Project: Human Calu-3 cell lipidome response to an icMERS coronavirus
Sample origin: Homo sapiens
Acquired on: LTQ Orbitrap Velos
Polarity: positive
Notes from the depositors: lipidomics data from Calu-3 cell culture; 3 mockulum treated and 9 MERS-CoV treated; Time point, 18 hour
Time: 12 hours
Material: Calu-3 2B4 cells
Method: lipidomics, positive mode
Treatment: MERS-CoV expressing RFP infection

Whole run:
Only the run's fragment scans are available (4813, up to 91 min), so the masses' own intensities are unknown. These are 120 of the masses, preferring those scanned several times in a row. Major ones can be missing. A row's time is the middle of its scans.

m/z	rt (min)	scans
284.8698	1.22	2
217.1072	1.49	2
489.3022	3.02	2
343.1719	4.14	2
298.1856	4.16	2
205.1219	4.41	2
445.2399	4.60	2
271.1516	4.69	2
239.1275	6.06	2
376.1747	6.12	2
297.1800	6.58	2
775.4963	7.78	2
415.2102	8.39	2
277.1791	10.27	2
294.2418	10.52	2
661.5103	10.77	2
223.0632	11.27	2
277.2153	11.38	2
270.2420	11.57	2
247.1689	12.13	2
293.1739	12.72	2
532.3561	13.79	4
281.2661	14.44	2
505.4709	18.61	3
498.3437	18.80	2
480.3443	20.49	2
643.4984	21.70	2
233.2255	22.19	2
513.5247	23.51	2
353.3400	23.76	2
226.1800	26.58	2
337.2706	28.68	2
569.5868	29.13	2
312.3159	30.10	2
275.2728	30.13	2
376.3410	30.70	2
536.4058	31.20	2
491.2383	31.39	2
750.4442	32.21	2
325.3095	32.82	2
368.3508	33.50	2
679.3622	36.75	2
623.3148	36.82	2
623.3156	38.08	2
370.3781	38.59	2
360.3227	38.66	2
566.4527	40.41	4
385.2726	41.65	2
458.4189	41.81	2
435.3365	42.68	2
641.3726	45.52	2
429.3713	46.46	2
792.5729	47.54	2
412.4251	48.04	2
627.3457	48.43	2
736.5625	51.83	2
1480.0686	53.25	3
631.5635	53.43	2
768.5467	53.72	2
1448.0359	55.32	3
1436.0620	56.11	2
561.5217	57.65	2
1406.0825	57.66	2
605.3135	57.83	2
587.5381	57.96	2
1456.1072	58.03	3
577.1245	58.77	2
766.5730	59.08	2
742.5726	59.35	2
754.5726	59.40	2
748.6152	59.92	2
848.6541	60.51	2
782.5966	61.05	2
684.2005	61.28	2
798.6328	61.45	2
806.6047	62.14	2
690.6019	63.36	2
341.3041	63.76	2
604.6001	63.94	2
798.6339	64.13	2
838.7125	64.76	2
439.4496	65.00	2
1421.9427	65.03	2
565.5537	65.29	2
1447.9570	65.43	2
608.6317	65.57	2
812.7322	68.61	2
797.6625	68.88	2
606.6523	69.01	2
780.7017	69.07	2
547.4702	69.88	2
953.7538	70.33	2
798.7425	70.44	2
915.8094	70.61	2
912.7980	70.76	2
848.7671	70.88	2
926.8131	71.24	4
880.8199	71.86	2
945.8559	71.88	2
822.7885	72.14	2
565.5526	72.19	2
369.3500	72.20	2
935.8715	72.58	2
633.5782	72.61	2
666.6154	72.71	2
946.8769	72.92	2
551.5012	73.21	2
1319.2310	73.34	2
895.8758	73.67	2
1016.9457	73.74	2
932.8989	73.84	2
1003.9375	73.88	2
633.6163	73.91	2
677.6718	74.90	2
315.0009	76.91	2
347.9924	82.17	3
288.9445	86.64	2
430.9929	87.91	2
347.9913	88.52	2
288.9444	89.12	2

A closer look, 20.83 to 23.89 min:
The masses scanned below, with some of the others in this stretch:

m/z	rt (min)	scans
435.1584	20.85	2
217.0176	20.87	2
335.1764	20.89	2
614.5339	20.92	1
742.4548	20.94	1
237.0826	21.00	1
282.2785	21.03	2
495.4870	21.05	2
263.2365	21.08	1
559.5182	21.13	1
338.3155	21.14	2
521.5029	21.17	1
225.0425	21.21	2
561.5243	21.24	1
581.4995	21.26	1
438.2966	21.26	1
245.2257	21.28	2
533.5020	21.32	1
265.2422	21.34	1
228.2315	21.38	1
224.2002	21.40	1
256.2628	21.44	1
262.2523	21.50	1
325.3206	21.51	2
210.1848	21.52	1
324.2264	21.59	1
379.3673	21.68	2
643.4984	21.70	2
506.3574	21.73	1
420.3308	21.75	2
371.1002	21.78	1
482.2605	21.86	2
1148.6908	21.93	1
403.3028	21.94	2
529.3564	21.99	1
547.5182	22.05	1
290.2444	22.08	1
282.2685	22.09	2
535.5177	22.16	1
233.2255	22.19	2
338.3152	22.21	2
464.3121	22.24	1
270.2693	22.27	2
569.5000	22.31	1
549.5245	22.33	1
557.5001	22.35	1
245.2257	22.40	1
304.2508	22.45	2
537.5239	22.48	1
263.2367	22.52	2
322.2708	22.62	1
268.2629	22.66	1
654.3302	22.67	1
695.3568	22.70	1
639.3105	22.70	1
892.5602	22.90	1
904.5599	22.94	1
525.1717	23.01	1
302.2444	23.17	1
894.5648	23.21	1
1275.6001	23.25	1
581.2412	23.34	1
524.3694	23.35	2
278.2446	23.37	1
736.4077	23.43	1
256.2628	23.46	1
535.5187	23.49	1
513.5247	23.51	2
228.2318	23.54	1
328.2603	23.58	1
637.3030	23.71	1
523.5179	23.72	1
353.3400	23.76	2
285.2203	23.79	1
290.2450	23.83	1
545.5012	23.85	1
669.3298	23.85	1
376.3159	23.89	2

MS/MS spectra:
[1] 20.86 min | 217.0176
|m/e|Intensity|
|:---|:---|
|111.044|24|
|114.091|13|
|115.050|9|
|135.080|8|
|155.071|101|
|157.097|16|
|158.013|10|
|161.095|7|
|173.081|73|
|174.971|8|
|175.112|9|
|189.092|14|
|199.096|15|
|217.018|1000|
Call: Unknown.

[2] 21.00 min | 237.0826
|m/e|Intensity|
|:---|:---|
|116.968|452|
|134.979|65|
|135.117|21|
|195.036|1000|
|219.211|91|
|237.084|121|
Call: Reads as inorganic or metal-containing ion. Confidence 0.93.

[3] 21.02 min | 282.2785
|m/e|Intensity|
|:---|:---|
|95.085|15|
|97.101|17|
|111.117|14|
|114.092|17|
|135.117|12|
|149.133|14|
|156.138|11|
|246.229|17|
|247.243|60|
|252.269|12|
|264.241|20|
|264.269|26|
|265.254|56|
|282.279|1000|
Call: A weak lead: FA 18:1 amide, C18H35NO, [M+H]+. Confidence 0.56.
Peak formulas, by exact mass:
  m/z 95.085 C7H11+
  m/z 97.101 C7H13+
  m/z 111.117 C8H15+
  m/z 114.092 C6H12NO+
  m/z 135.117 C10H15+
  m/z 149.133 C11H17+
  m/z 156.138 C9H18NO+
  m/z 247.243 C18H31+
  m/z 252.269 C17H34N+
  m/z 264.269 C18H34N+
  m/z 265.254 C18H33O+
  m/z 282.279 precursor

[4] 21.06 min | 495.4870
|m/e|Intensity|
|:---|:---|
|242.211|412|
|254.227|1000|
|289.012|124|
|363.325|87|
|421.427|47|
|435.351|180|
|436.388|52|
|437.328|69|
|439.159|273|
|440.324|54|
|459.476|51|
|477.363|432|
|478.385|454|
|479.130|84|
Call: Ion formula probably C31H63N2O2+. This scan alone may not settle the call. Much of the strong signal is not assigned to this ion.

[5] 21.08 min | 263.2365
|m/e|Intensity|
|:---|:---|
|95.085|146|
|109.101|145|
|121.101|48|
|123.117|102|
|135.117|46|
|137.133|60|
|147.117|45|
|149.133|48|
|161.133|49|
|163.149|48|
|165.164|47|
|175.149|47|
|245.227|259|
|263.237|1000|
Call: Ion formula C18H31O+; adduct and structure open. Confidence 1.00. Likely class: Fatty Acyls.
Peak formulas, by exact mass:
  m/z 95.085 C7H11+
  m/z 109.101 C8H13+
  m/z 121.101 C9H13+
  m/z 123.117 C9H15+
  m/z 135.117 C10H15+
  m/z 137.133 C10H17+
  m/z 147.117 C11H15+
  m/z 149.133 C11H17+
  m/z 161.133 C12H17+
  m/z 163.149 C12H19+
  m/z 165.164 C12H21+
  m/z 175.149 C13H19+
  m/z 245.227 C18H29+
  m/z 263.237 precursor

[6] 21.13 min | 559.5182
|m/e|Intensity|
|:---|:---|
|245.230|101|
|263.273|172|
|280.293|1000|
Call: Ion formula C36H67N2O2+; adduct and structure open. This ion alone may not settle the call. Much of the strong signal is not assigned to this ion.

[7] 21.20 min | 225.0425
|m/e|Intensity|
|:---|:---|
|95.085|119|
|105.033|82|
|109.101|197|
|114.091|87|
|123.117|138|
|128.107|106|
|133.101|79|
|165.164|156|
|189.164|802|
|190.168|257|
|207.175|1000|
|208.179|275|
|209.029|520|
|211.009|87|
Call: Not annotated.

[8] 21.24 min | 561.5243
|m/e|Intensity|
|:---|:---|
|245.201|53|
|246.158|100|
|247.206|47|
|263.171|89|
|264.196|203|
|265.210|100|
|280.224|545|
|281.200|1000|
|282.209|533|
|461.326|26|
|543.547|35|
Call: Ion formula probably C36H67N2O2+. What was isolated is the M+2 isotope of that ion.

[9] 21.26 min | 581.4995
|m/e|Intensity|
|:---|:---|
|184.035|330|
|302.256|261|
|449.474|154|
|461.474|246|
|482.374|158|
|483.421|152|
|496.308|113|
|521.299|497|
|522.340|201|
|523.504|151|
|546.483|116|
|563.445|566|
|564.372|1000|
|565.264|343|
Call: Ion formula probably C36H66N2NaO2+. This ion alone may not settle the call. Much of the strong signal is not assigned to this ion.

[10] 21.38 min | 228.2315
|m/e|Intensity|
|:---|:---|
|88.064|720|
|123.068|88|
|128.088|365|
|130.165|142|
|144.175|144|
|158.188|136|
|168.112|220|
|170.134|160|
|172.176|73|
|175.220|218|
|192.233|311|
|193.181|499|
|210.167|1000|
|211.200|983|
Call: Ion formula probably C14H30NO+. This scan alone may not settle the call. Much of the strong signal is not assigned to this ion.

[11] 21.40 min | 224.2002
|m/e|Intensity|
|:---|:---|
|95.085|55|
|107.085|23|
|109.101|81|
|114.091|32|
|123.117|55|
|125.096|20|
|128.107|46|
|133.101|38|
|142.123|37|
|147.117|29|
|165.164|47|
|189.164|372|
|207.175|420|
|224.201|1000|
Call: A weak lead: FA 14:2 amide, C14H25NO, [M+H]+. Confidence 0.75.
Peak formulas, by exact mass:
  m/z 95.085 C7H11+
  m/z 107.085 C8H11+
  m/z 109.101 C8H13+
  m/z 114.091 C6H12NO+
  m/z 123.117 C9H15+
  m/z 125.096 C8H13O+
  m/z 128.107 C7H14NO+
  m/z 142.123 C8H16NO+
  m/z 147.117 C11H15+
  m/z 165.164 C12H21+
  m/z 189.164 C14H21+
  m/z 207.175 C14H23O+
  m/z 224.201 precursor

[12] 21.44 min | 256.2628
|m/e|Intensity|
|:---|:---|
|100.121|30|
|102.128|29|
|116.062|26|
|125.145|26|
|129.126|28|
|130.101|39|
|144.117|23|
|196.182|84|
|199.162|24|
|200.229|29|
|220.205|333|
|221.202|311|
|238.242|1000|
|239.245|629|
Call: Ion formula probably C16H34NO+. Much of the strong signal is not assigned to this ion.

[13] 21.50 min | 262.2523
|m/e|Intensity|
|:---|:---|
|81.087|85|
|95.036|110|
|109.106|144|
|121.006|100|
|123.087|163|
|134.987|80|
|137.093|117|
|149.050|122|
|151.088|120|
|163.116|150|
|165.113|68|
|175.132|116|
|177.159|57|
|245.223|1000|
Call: Ion formula probably C18H32N+. Much of the strong signal is not assigned to this ion.

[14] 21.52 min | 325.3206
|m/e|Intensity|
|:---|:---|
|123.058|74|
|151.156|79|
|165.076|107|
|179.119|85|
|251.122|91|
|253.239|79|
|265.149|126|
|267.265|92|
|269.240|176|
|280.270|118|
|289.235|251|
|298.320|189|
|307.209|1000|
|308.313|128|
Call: Ion formula probably C20H41N2O+. This scan alone may not settle the call. Much of the strong signal is not assigned to this ion.

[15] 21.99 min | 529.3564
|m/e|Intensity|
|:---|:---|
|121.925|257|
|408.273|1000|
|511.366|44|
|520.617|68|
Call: Ranked ion formulas (unconfirmed): C25H53O11+ 0.15.

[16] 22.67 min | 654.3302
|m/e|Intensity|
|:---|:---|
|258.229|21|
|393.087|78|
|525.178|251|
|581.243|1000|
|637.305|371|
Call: Ion formula probably C33H54NO8P2+. Confidence 0.58.
Chance of each structure for C33H50O8P2 [M+NH4]+:
  CC(C)(C)c1ccc(OP2(=O)OCC3(CO2)COP(=O)(Oc2ccc(C(C)(C)C)cc2C(C)(C)C)OC3)c(C(C)(C)C)c1: 0.33
  none of these: 0.67
Peak formulas, by exact mass:
  m/z 393.087 C15H23O8P2+
  m/z 525.178 C25H35O8P2+
  m/z 581.243 C29H43O8P2+
  m/z 637.305 C33H51O8P2+

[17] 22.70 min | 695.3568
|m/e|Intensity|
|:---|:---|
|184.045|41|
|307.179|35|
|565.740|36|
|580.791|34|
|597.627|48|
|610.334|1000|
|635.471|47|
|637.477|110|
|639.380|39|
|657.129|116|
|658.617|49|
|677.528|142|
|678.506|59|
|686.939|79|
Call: Ion formula probably C35H57N2O8P2+. This ion alone may not settle the call.

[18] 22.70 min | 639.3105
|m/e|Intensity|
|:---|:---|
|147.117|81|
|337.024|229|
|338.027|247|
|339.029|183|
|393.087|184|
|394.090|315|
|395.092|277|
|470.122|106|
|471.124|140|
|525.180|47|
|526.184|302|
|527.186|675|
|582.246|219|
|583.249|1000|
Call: Precursor loses C4H8 to 583.249. Small ions: 147.117 C11H15+.

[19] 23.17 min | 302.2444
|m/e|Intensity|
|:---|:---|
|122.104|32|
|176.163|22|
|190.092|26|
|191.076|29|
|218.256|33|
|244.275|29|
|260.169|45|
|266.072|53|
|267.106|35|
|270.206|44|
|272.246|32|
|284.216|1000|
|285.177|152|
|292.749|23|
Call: Ion formula C18H33NNaO+; adduct and structure open. This ion alone may not settle the call. Much of the strong signal is not assigned to this ion.

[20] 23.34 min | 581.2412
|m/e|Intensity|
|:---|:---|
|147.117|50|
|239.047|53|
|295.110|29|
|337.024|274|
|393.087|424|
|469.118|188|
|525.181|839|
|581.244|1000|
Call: Precursor loses C4H8 to 525.181. Small ions: 147.117 C11H15+.

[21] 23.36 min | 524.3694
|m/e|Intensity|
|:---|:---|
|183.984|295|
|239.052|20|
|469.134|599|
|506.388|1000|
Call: Ion formula probably C26H55NO7P+. Much of the strong signal is not assigned to this ion.

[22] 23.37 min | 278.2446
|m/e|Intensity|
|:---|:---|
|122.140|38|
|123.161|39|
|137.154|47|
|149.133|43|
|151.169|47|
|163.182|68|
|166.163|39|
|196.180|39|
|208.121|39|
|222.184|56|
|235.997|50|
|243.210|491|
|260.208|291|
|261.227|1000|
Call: Ion formula probably C16H33NNaO+. This ion alone may not settle the call. Much of the strong signal is not assigned to this ion.

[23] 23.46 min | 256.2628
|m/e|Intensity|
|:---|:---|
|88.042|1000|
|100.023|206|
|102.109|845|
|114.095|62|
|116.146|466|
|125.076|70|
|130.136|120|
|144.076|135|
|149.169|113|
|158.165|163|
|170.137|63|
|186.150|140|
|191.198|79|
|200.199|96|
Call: Ion formula probably C16H34NO+. Much of the strong signal is not assigned to this ion.

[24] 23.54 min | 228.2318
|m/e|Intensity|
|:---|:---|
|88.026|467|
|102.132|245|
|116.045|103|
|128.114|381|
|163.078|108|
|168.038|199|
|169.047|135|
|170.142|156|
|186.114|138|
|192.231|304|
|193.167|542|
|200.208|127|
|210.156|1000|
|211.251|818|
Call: Ion formula probably C14H30NO+. This scan alone may not settle the call. Much of the strong signal is not assigned to this ion.

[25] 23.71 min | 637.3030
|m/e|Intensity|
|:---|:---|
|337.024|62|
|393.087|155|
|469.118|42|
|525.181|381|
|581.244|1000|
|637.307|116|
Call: Ranked ion formulas (unconfirmed): C27H50NaO15+ 0.61. Top candidate: [M+Na]+ of C27H50O15. Assuming C27H50NaO15+: fragment formulas: 581.244 C23H42NaO15+, 525.181 C19H34NaO15+, 469.118 C15H26NaO15+, 393.087 C11H21O15+. Precursor loses C4H8 to 581.244.

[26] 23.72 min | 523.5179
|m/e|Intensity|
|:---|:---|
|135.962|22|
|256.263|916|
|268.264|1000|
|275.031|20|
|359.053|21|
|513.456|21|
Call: [M+H]+ of C33H66N2O2; a weak lead is N-[(hexadecanoylamino)methyl]hexadecanamide, CCCCCCCCCCCCCCCC(=O)NCNC(=O)CCCCCCCCCCCCCCC or something close to it. Confidence 0.60.
Peak formulas, by exact mass:
  m/z 256.263 C16H34NO+
  m/z 268.264 C17H34NO+

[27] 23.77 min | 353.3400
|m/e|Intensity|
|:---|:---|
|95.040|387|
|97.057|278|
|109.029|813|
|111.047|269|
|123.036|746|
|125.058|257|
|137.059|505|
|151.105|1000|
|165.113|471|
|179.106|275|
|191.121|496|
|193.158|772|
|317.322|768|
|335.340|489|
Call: Ion formula C23H45O2+; adduct and structure open. This scan alone may not settle the call. Much of the strong signal is not assigned to this ion.

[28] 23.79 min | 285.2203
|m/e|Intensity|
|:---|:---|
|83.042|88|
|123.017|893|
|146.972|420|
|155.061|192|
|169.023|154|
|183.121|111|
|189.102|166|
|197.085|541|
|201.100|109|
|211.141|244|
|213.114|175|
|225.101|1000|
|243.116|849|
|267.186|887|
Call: Ion formula C20H29O+; adduct and structure open. This scan alone may not settle the call. Much of the strong signal is not assigned to this ion.

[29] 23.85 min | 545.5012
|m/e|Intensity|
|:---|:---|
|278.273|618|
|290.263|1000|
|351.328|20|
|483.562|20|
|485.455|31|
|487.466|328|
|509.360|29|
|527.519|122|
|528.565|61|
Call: Ion formula probably C33H66N2NaO2+. This ion alone may not settle the call.

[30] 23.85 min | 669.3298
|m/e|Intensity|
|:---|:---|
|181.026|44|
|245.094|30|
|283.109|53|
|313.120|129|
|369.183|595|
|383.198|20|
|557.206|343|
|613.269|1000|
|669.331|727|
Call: Ranked ion formulas (unconfirmed): C41H46N2NaO5+ 0.17. Precursor loses C4H8 to 613.269.

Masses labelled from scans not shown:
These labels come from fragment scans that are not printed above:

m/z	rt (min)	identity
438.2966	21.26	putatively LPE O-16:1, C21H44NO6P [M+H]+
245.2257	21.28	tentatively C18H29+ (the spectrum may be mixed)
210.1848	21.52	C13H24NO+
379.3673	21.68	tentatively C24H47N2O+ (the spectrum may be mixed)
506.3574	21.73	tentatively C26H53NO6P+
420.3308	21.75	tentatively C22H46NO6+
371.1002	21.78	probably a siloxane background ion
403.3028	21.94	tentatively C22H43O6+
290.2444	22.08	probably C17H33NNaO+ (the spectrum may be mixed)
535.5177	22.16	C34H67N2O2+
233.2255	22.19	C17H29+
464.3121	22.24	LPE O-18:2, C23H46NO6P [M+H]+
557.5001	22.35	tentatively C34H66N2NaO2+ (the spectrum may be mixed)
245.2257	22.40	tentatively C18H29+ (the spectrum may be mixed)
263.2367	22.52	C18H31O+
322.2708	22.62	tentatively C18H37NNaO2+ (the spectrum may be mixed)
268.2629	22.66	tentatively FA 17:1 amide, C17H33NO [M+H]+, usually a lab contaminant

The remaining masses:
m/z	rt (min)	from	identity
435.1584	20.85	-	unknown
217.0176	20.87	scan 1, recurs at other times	unknown (perhaps background, or a peak's tail)
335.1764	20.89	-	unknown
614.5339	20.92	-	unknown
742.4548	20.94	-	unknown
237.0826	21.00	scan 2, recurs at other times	probably an inorganic or metal-containing ion (perhaps background, or a peak's tail)
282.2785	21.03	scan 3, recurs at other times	tentatively FA 18:1 amide, C18H35NO [M+H]+, usually a lab contaminant (perhaps background, or a peak's tail)
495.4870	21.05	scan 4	tentatively C31H63N2O2+ (the spectrum may be mixed)
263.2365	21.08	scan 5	C18H31O+
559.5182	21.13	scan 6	probably C36H67N2O2+ (the spectrum may be mixed)
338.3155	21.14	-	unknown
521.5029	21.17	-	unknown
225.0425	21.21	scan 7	unknown
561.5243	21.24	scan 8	perhaps an isotope peak of C36H67N2O2+
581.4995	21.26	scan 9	tentatively C36H66N2NaO2+ (the spectrum may be mixed)
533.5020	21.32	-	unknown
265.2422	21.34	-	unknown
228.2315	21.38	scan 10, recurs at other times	tentatively C14H30NO+ (the spectrum may be mixed) (perhaps background, or a peak's tail)
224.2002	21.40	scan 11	tentatively FA 14:2 amide, C14H25NO [M+H]+
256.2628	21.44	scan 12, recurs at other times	tentatively C16H34NO+ (the spectrum may be mixed) (perhaps background, or a peak's tail)
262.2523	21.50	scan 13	tentatively C18H32N+ (the spectrum may be mixed)
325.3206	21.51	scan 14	tentatively C20H41N2O+ (the spectrum may be mixed)
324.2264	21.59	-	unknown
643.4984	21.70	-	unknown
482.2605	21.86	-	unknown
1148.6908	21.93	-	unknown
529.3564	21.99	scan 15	unknown
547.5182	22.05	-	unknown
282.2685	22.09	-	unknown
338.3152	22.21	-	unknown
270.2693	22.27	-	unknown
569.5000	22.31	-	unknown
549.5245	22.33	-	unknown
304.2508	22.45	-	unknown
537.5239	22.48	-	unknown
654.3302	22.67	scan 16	tentatively C33H54NO8P2+
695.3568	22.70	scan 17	tentatively C35H57N2O8P2+
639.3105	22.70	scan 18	unknown
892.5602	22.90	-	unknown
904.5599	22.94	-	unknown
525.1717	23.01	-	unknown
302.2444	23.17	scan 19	probably C18H33NNaO+ (the spectrum may be mixed)
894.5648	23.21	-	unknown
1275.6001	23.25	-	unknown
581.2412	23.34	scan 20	unknown
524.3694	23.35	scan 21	tentatively C26H55NO7P+ (the spectrum may be mixed)
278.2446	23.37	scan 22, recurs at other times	tentatively C16H33NNaO+ (the spectrum may be mixed) (perhaps background, or a peak's tail)
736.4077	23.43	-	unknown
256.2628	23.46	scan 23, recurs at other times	tentatively C16H34NO+ (the spectrum may be mixed) (perhaps background, or a peak's tail)
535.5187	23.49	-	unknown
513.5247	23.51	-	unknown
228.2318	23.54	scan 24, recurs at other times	tentatively C14H30NO+ (the spectrum may be mixed) (perhaps background, or a peak's tail)
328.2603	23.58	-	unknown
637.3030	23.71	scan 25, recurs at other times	unknown (perhaps background, or a peak's tail)
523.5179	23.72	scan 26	tentatively N-[(hexadecanoylamino)methyl]hexadecanamide or an isomer, C33H66N2O2 [M+H]+, usually a lab contaminant
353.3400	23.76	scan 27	probably C23H45O2+ (the spectrum may be mixed)
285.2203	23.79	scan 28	probably C20H29O+ (the spectrum may be mixed)
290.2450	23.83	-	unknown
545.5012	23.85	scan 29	tentatively C33H66N2NaO2+
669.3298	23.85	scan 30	unknown
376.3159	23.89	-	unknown